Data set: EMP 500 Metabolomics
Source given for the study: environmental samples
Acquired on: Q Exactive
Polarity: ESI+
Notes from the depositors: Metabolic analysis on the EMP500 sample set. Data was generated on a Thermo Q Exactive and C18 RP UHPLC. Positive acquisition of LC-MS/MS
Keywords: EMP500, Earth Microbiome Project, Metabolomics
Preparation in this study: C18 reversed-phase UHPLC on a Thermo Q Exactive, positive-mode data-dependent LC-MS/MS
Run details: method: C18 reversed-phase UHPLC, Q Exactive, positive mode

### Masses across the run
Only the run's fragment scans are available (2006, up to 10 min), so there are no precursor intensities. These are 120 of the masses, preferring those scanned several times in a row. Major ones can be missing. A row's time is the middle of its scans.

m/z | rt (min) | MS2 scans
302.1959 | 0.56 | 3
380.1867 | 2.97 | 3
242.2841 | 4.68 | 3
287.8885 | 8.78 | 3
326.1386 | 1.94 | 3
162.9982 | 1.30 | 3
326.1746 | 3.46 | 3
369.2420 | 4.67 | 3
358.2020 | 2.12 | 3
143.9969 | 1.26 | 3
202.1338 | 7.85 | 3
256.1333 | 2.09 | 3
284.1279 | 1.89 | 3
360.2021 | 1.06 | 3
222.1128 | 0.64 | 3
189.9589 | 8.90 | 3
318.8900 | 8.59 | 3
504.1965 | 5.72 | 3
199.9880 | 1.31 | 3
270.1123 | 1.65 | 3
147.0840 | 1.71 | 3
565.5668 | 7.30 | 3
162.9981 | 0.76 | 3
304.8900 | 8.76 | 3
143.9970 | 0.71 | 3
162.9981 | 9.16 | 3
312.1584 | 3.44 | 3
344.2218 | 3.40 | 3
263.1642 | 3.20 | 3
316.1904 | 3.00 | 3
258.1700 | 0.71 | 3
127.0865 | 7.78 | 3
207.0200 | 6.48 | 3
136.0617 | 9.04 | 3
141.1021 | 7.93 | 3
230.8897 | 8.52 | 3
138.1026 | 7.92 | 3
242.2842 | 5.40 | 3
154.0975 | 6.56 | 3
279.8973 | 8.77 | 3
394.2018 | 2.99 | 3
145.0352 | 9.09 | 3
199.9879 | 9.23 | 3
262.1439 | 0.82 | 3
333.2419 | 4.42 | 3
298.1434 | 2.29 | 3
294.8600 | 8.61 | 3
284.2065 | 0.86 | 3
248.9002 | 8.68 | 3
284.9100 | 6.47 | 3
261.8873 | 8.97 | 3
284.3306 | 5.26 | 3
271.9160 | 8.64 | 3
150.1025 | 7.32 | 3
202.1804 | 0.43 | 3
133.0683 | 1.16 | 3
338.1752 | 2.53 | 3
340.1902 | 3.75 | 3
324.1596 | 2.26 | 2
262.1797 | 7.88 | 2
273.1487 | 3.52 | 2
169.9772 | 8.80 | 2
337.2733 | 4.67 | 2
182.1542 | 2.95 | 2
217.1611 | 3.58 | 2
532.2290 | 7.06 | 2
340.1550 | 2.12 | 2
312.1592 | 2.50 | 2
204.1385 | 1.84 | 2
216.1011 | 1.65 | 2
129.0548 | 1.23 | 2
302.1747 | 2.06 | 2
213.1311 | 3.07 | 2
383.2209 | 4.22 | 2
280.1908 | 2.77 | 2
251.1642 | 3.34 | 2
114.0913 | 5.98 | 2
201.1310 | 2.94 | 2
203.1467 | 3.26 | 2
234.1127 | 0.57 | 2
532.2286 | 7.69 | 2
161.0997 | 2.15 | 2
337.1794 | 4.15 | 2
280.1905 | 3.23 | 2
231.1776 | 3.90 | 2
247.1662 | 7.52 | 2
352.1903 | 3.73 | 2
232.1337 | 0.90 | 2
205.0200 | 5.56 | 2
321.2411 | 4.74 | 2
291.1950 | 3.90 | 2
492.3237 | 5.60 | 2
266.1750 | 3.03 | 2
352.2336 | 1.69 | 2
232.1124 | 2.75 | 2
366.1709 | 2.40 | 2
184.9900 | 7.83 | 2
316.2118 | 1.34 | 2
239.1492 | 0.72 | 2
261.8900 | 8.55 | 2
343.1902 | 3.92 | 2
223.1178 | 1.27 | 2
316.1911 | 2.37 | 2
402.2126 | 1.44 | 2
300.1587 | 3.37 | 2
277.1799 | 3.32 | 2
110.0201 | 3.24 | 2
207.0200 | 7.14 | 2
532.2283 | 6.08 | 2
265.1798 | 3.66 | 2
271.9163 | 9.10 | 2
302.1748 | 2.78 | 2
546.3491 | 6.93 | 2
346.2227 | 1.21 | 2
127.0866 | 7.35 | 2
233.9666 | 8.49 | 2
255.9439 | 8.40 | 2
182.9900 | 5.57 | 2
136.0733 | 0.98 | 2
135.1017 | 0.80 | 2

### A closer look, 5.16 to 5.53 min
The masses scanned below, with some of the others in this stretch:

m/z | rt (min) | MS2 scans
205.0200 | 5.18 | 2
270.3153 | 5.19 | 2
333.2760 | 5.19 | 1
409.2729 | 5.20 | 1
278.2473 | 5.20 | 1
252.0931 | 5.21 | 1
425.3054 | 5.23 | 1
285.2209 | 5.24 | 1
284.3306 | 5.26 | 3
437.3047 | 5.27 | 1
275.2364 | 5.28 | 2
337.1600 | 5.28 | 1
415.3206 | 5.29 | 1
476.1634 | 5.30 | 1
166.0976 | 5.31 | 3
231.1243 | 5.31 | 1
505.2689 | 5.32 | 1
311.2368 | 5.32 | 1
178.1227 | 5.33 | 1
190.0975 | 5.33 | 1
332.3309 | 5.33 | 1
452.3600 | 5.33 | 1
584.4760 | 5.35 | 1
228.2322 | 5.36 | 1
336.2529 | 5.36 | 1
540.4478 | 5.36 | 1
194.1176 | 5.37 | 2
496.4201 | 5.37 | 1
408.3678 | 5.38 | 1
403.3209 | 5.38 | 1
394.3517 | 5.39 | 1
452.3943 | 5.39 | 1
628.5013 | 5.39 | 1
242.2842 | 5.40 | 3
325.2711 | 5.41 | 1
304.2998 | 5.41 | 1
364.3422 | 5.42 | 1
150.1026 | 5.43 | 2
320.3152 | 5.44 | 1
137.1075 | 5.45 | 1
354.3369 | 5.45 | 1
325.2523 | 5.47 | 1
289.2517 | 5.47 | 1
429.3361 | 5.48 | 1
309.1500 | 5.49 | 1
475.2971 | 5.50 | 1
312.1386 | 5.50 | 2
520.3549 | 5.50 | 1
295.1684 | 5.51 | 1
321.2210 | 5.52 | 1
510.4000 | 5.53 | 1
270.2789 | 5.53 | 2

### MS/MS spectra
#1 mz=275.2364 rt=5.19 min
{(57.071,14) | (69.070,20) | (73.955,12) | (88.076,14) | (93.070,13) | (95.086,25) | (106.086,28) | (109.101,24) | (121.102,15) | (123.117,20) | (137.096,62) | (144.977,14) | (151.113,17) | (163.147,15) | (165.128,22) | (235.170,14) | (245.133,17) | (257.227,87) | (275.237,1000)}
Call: The ion is C19H31O+. (p = 0.97)

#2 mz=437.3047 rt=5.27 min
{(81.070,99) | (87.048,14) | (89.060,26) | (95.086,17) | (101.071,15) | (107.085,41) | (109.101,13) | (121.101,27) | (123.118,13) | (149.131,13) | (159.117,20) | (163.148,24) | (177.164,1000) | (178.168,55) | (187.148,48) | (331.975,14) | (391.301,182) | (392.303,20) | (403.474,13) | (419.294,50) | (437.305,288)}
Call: The ion is C27H42NaO3+. This ion alone may not settle the call. (p = 0.96)

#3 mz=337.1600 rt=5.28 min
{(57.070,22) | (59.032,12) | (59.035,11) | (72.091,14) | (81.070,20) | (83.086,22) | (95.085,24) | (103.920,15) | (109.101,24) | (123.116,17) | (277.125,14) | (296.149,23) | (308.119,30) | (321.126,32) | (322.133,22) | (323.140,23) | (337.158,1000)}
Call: Ion formula probably C25H21O+. May be an in-source fragment.

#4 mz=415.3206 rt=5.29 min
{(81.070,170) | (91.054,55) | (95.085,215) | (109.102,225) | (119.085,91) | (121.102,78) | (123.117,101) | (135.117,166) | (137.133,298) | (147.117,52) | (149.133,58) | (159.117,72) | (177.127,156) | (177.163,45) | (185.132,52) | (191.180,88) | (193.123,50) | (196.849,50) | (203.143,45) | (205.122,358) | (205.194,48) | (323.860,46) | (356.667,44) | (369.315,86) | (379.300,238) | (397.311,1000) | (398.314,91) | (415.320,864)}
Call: The ion is C27H43O3+. (p = 1.00)

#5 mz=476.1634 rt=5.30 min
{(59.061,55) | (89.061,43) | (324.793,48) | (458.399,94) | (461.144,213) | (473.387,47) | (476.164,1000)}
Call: Low-mass fragments fit 89.061 C4H9O2+, 59.061 C2H7N2+.

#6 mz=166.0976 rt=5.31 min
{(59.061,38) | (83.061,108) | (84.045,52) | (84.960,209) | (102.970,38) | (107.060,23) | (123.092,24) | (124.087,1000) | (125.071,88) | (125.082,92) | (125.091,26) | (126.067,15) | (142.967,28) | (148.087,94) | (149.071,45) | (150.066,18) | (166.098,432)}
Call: C8H12N3O+; most likely C8H11N3O as [M+H]+. No structure assigned. (p = 0.96)

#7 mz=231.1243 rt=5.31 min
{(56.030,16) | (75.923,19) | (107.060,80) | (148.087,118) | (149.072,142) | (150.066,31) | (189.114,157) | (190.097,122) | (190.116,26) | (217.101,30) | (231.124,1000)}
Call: The ion is C12H15N4O+. (p = 1.00)

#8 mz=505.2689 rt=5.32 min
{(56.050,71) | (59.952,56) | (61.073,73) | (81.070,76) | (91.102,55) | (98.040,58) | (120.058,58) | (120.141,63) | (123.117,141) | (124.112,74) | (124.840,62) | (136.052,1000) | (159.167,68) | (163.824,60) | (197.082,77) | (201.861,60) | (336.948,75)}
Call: Low-mass fragments fit 124.112 C8H14N+, 123.117 C9H15+, 81.070 C6H9+, 56.050 C3H6N+.

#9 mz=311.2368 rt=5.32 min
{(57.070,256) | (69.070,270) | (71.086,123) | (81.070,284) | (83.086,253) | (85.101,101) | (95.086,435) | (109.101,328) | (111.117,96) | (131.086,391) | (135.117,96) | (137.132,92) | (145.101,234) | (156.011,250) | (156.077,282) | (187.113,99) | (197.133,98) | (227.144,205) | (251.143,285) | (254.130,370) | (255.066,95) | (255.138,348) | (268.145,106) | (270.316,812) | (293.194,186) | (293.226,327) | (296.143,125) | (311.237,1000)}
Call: Ion formula probably C22H31O+. (p = 0.57)

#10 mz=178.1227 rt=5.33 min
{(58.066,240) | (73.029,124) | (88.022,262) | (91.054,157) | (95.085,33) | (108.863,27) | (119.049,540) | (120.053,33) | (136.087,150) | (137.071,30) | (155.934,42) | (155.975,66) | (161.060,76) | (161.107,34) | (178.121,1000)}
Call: Neutral losses: C3H9N to 119.049. Low-mass fragments fit 136.087 C7H10N3+, 95.085 C7H11+, 91.054 C7H7+, 58.066 C3H8N+.

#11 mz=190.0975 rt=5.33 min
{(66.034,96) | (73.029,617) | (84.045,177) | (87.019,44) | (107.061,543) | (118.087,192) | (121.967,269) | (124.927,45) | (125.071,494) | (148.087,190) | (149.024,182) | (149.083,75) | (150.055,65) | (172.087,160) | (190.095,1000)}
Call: Neutral losses: H2O to 172.087, C2H2O to 148.087. Low-mass fragments fit 107.061 C6H7N2+, 84.045 C4H6NO+, 66.034 C4H4N+.

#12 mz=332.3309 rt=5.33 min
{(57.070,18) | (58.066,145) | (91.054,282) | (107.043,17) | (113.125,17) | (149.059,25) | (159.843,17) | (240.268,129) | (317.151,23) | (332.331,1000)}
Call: [M]+ of C23H42N; probably Benzyl-dimethyl-tetradecylammonium, CCCCCCCCCCCCCC[N+](C)(C)Cc1ccccc1 or a near isomer. (p = 0.85) Class: Benzene and substituted derivatives.

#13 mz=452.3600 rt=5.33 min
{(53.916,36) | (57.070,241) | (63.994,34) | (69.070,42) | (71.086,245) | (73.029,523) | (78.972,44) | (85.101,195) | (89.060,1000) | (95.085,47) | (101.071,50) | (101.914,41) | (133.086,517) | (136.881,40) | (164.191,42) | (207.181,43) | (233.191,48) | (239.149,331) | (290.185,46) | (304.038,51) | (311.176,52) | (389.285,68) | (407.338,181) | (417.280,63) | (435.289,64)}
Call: C23H50NO7+; most likely C23H46O7 as [M+NH4]+. No structure assigned. (p = 0.85). Class: Carboxylic acids and derivatives.
Ranked candidates for C23H46O7 [M+NH4]+: CCCCCCCCCCCCOCCOCCOCCOCCOCCOC=O (in silico) (0.09) | C=CCCCCCCCCCOCCOCCOCCOCCOCCOCCO (0.07) | not listed (0.84)

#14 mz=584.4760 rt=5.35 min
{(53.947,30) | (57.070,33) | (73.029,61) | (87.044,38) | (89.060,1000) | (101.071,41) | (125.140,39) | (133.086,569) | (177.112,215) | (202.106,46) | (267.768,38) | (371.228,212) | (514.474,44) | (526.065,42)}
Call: [M+NH4]+ of C30H62O9; a weak lead is CCCCCCCCCCCCCCOCCOCCOCCOCCOCCOCCOCCOCCO or something close to it. (p = 0.59) Class: Organooxygen compounds.

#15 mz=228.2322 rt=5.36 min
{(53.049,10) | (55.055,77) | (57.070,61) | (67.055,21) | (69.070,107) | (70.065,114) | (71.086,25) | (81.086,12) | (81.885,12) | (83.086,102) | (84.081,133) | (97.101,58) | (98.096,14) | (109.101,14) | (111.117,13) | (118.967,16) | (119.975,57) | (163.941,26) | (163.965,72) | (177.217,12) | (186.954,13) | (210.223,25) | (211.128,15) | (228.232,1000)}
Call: The ion is C14H30NO+. (p = 1.00)

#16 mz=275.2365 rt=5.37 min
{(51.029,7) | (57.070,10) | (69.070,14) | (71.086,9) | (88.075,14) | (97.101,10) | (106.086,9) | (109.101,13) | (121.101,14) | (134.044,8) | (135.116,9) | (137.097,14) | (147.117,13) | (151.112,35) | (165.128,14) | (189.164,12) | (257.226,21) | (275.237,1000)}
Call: C19H31O+; most likely C19H30O as [M+H]+. No structure assigned. (p = 0.74).
Ranked candidates for C19H30O [M+H]+: CC1(C)CCCC2(C)C1CCC1CC3CC12CCC3=O (0.36) | Androstenol, CC12C=CCC1C1CCC3CC(O)CCC3(C)C1CC2 (0.12) | C=CC1=CCC2C(C)(CCC3C(C)(C)CCCC32C)O1 (0.05) | CC1CCCC2(C)C3CCC4(C)CCOC4C3=CCC12 (in silico) (0.03) | not listed (0.44)

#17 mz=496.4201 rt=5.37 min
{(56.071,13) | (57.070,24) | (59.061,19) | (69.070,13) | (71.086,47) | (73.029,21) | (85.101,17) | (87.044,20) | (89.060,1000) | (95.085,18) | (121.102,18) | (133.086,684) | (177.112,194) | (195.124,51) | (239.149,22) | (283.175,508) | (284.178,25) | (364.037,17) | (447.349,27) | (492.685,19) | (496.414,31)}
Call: C26H58NO7+; most likely C26H54O7 as [M+NH4]+. No structure assigned. (p = 0.91) Class: Organooxygen compounds.

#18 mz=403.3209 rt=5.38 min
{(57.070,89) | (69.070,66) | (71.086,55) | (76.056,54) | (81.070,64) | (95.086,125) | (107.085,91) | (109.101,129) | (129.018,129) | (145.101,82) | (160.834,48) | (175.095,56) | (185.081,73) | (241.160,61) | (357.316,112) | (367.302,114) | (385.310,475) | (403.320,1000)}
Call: The ion is C26H43O3+. (p = 0.97)

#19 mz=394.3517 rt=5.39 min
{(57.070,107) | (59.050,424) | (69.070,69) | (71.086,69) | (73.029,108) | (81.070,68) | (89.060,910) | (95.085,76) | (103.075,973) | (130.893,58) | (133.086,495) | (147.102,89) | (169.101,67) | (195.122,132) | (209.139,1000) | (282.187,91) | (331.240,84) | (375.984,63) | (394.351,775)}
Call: C21H48NO5+; most likely C21H44O5 as [M+NH4]+. No structure assigned. (p = 0.91) Class: Organooxygen compounds.

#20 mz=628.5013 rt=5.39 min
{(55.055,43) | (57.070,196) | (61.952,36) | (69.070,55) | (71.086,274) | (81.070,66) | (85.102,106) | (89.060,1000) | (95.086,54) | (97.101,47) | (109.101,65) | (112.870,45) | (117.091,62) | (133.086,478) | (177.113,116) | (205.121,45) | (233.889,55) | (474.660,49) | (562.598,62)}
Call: C32H70NO10+; most likely C32H66O10 as [M+NH4]+. No structure assigned. (p = 0.94). Class: Organooxygen compounds.
Ranked candidates for C32H66O10 [M+NH4]+: CCCCCCCCCCCCCCOCCOCCOCCOCCOCCOCCOCCOCCOCCO (0.50) | not listed (0.50)

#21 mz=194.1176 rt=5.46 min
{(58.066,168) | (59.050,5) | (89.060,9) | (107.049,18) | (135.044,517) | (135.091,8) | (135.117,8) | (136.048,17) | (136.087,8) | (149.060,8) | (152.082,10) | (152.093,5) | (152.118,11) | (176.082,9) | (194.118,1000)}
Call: C11H16NO2+; most likely C11H16NO2 as [M]+. No structure assigned. (p = 0.88).
Ranked candidates for C11H16NO2 [M]+: (4-carboxyphenyl)methyl-trimethylazanium, C[N+](C)(C)Cc1ccc(C(=O)O)cc1 (0.57) | (3-carboxyphenyl)methyl-trimethylazanium, C[N+](C)(C)Cc1cccc(C(=O)O)c1 (0.06) | not listed (0.37)

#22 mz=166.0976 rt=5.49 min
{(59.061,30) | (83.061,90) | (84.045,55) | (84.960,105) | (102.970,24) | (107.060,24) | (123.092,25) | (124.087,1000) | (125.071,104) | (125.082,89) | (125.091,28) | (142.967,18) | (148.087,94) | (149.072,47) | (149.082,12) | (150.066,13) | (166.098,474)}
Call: C8H12N3O+; most likely C8H11N3O as [M+H]+. No structure assigned. (p = 0.88).
Ranked candidates for C8H11N3O [M+H]+: N-(2,5-dimethylpyrimidin-4-yl)acetamide, CC(=O)Nc1nc(C)ncc1C (in silico) (0.09) | CC(=O)Nc1cnc(C)nc1C (in silico) (0.04) | CC(=O)Nc1nc(C)cnc1C (in silico) (0.04) | not listed (0.83)

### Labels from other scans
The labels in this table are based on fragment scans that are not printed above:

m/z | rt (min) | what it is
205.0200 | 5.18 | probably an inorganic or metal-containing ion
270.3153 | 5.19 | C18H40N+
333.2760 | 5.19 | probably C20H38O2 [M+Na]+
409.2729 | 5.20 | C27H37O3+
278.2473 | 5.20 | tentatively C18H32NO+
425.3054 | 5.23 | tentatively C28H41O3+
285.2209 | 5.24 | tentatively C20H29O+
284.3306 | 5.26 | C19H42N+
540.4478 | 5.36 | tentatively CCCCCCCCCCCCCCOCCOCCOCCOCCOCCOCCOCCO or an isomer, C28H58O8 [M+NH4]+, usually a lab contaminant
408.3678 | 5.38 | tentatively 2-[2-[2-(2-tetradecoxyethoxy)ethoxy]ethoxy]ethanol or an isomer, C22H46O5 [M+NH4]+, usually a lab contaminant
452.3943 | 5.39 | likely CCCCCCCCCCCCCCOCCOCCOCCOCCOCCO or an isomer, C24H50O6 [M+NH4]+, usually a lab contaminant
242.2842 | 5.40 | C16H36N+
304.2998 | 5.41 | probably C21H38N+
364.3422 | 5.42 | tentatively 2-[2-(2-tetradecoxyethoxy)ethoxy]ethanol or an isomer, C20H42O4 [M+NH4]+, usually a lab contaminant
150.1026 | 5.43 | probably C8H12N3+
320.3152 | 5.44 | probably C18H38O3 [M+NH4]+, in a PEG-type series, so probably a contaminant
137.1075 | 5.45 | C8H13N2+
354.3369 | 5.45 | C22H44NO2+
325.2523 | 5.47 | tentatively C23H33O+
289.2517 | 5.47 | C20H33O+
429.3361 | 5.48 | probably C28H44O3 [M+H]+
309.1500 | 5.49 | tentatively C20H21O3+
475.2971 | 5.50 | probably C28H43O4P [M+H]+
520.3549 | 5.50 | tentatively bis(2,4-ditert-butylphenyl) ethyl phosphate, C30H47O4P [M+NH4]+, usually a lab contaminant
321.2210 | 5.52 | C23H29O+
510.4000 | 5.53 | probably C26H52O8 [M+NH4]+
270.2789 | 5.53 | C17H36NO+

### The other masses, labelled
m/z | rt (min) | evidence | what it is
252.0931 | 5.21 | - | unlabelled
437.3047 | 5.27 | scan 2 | probably C27H42NaO3+
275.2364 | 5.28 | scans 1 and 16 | probably C19H30O [M+H]+
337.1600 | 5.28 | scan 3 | tentatively C25H21O+
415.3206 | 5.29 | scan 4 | C27H43O3+
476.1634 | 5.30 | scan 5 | unlabelled
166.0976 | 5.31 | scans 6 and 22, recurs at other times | probably C8H11N3O [M+H]+ (perhaps background, or a peak's tail)
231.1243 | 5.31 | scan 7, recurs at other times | C12H15N4O+ (perhaps background, or a peak's tail)
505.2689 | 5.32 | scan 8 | unlabelled
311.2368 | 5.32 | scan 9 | tentatively C22H31O+
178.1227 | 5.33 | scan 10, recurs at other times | unlabelled (perhaps background, or a peak's tail)
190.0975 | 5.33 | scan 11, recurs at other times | unlabelled (perhaps background, or a peak's tail)
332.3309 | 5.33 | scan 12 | likely Benzyl-dimethyl-tetradecylammonium or an isomer, C23H42N [M]+, usually a lab contaminant
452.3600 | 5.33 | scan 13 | probably C23H46O7 [M+NH4]+
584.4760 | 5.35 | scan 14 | tentatively CCCCCCCCCCCCCCOCCOCCOCCOCCOCCOCCOCCOCCO or an isomer, C30H62O9 [M+NH4]+, usually a lab contaminant
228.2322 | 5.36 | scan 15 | C14H30NO+
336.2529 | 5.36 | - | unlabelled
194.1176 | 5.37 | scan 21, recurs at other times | probably C11H16NO2 [M]+ (perhaps background, or a peak's tail)
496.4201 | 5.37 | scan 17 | probably C26H54O7 [M+NH4]+, in a PEG-type series, so probably a contaminant
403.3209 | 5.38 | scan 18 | C26H43O3+
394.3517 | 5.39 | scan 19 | probably C21H44O5 [M+NH4]+, in a PEG-type series, so probably a contaminant
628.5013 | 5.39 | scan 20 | probably C32H66O10 [M+NH4]+, in a PEG-type series, so probably a contaminant
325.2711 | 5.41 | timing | probably [M+Na]+ of the molecule that gives 320.3152 (C18H38O3), in a PEG-type series, so probably a contaminant
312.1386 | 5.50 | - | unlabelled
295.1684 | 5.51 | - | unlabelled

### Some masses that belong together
- At 5.44 min, 2 masses probably come from one molecule, C18H38O3, in a PEG-type series, so probably a contaminant: 320.3152 [M+NH4]+ and 325.2711 [M+Na]+.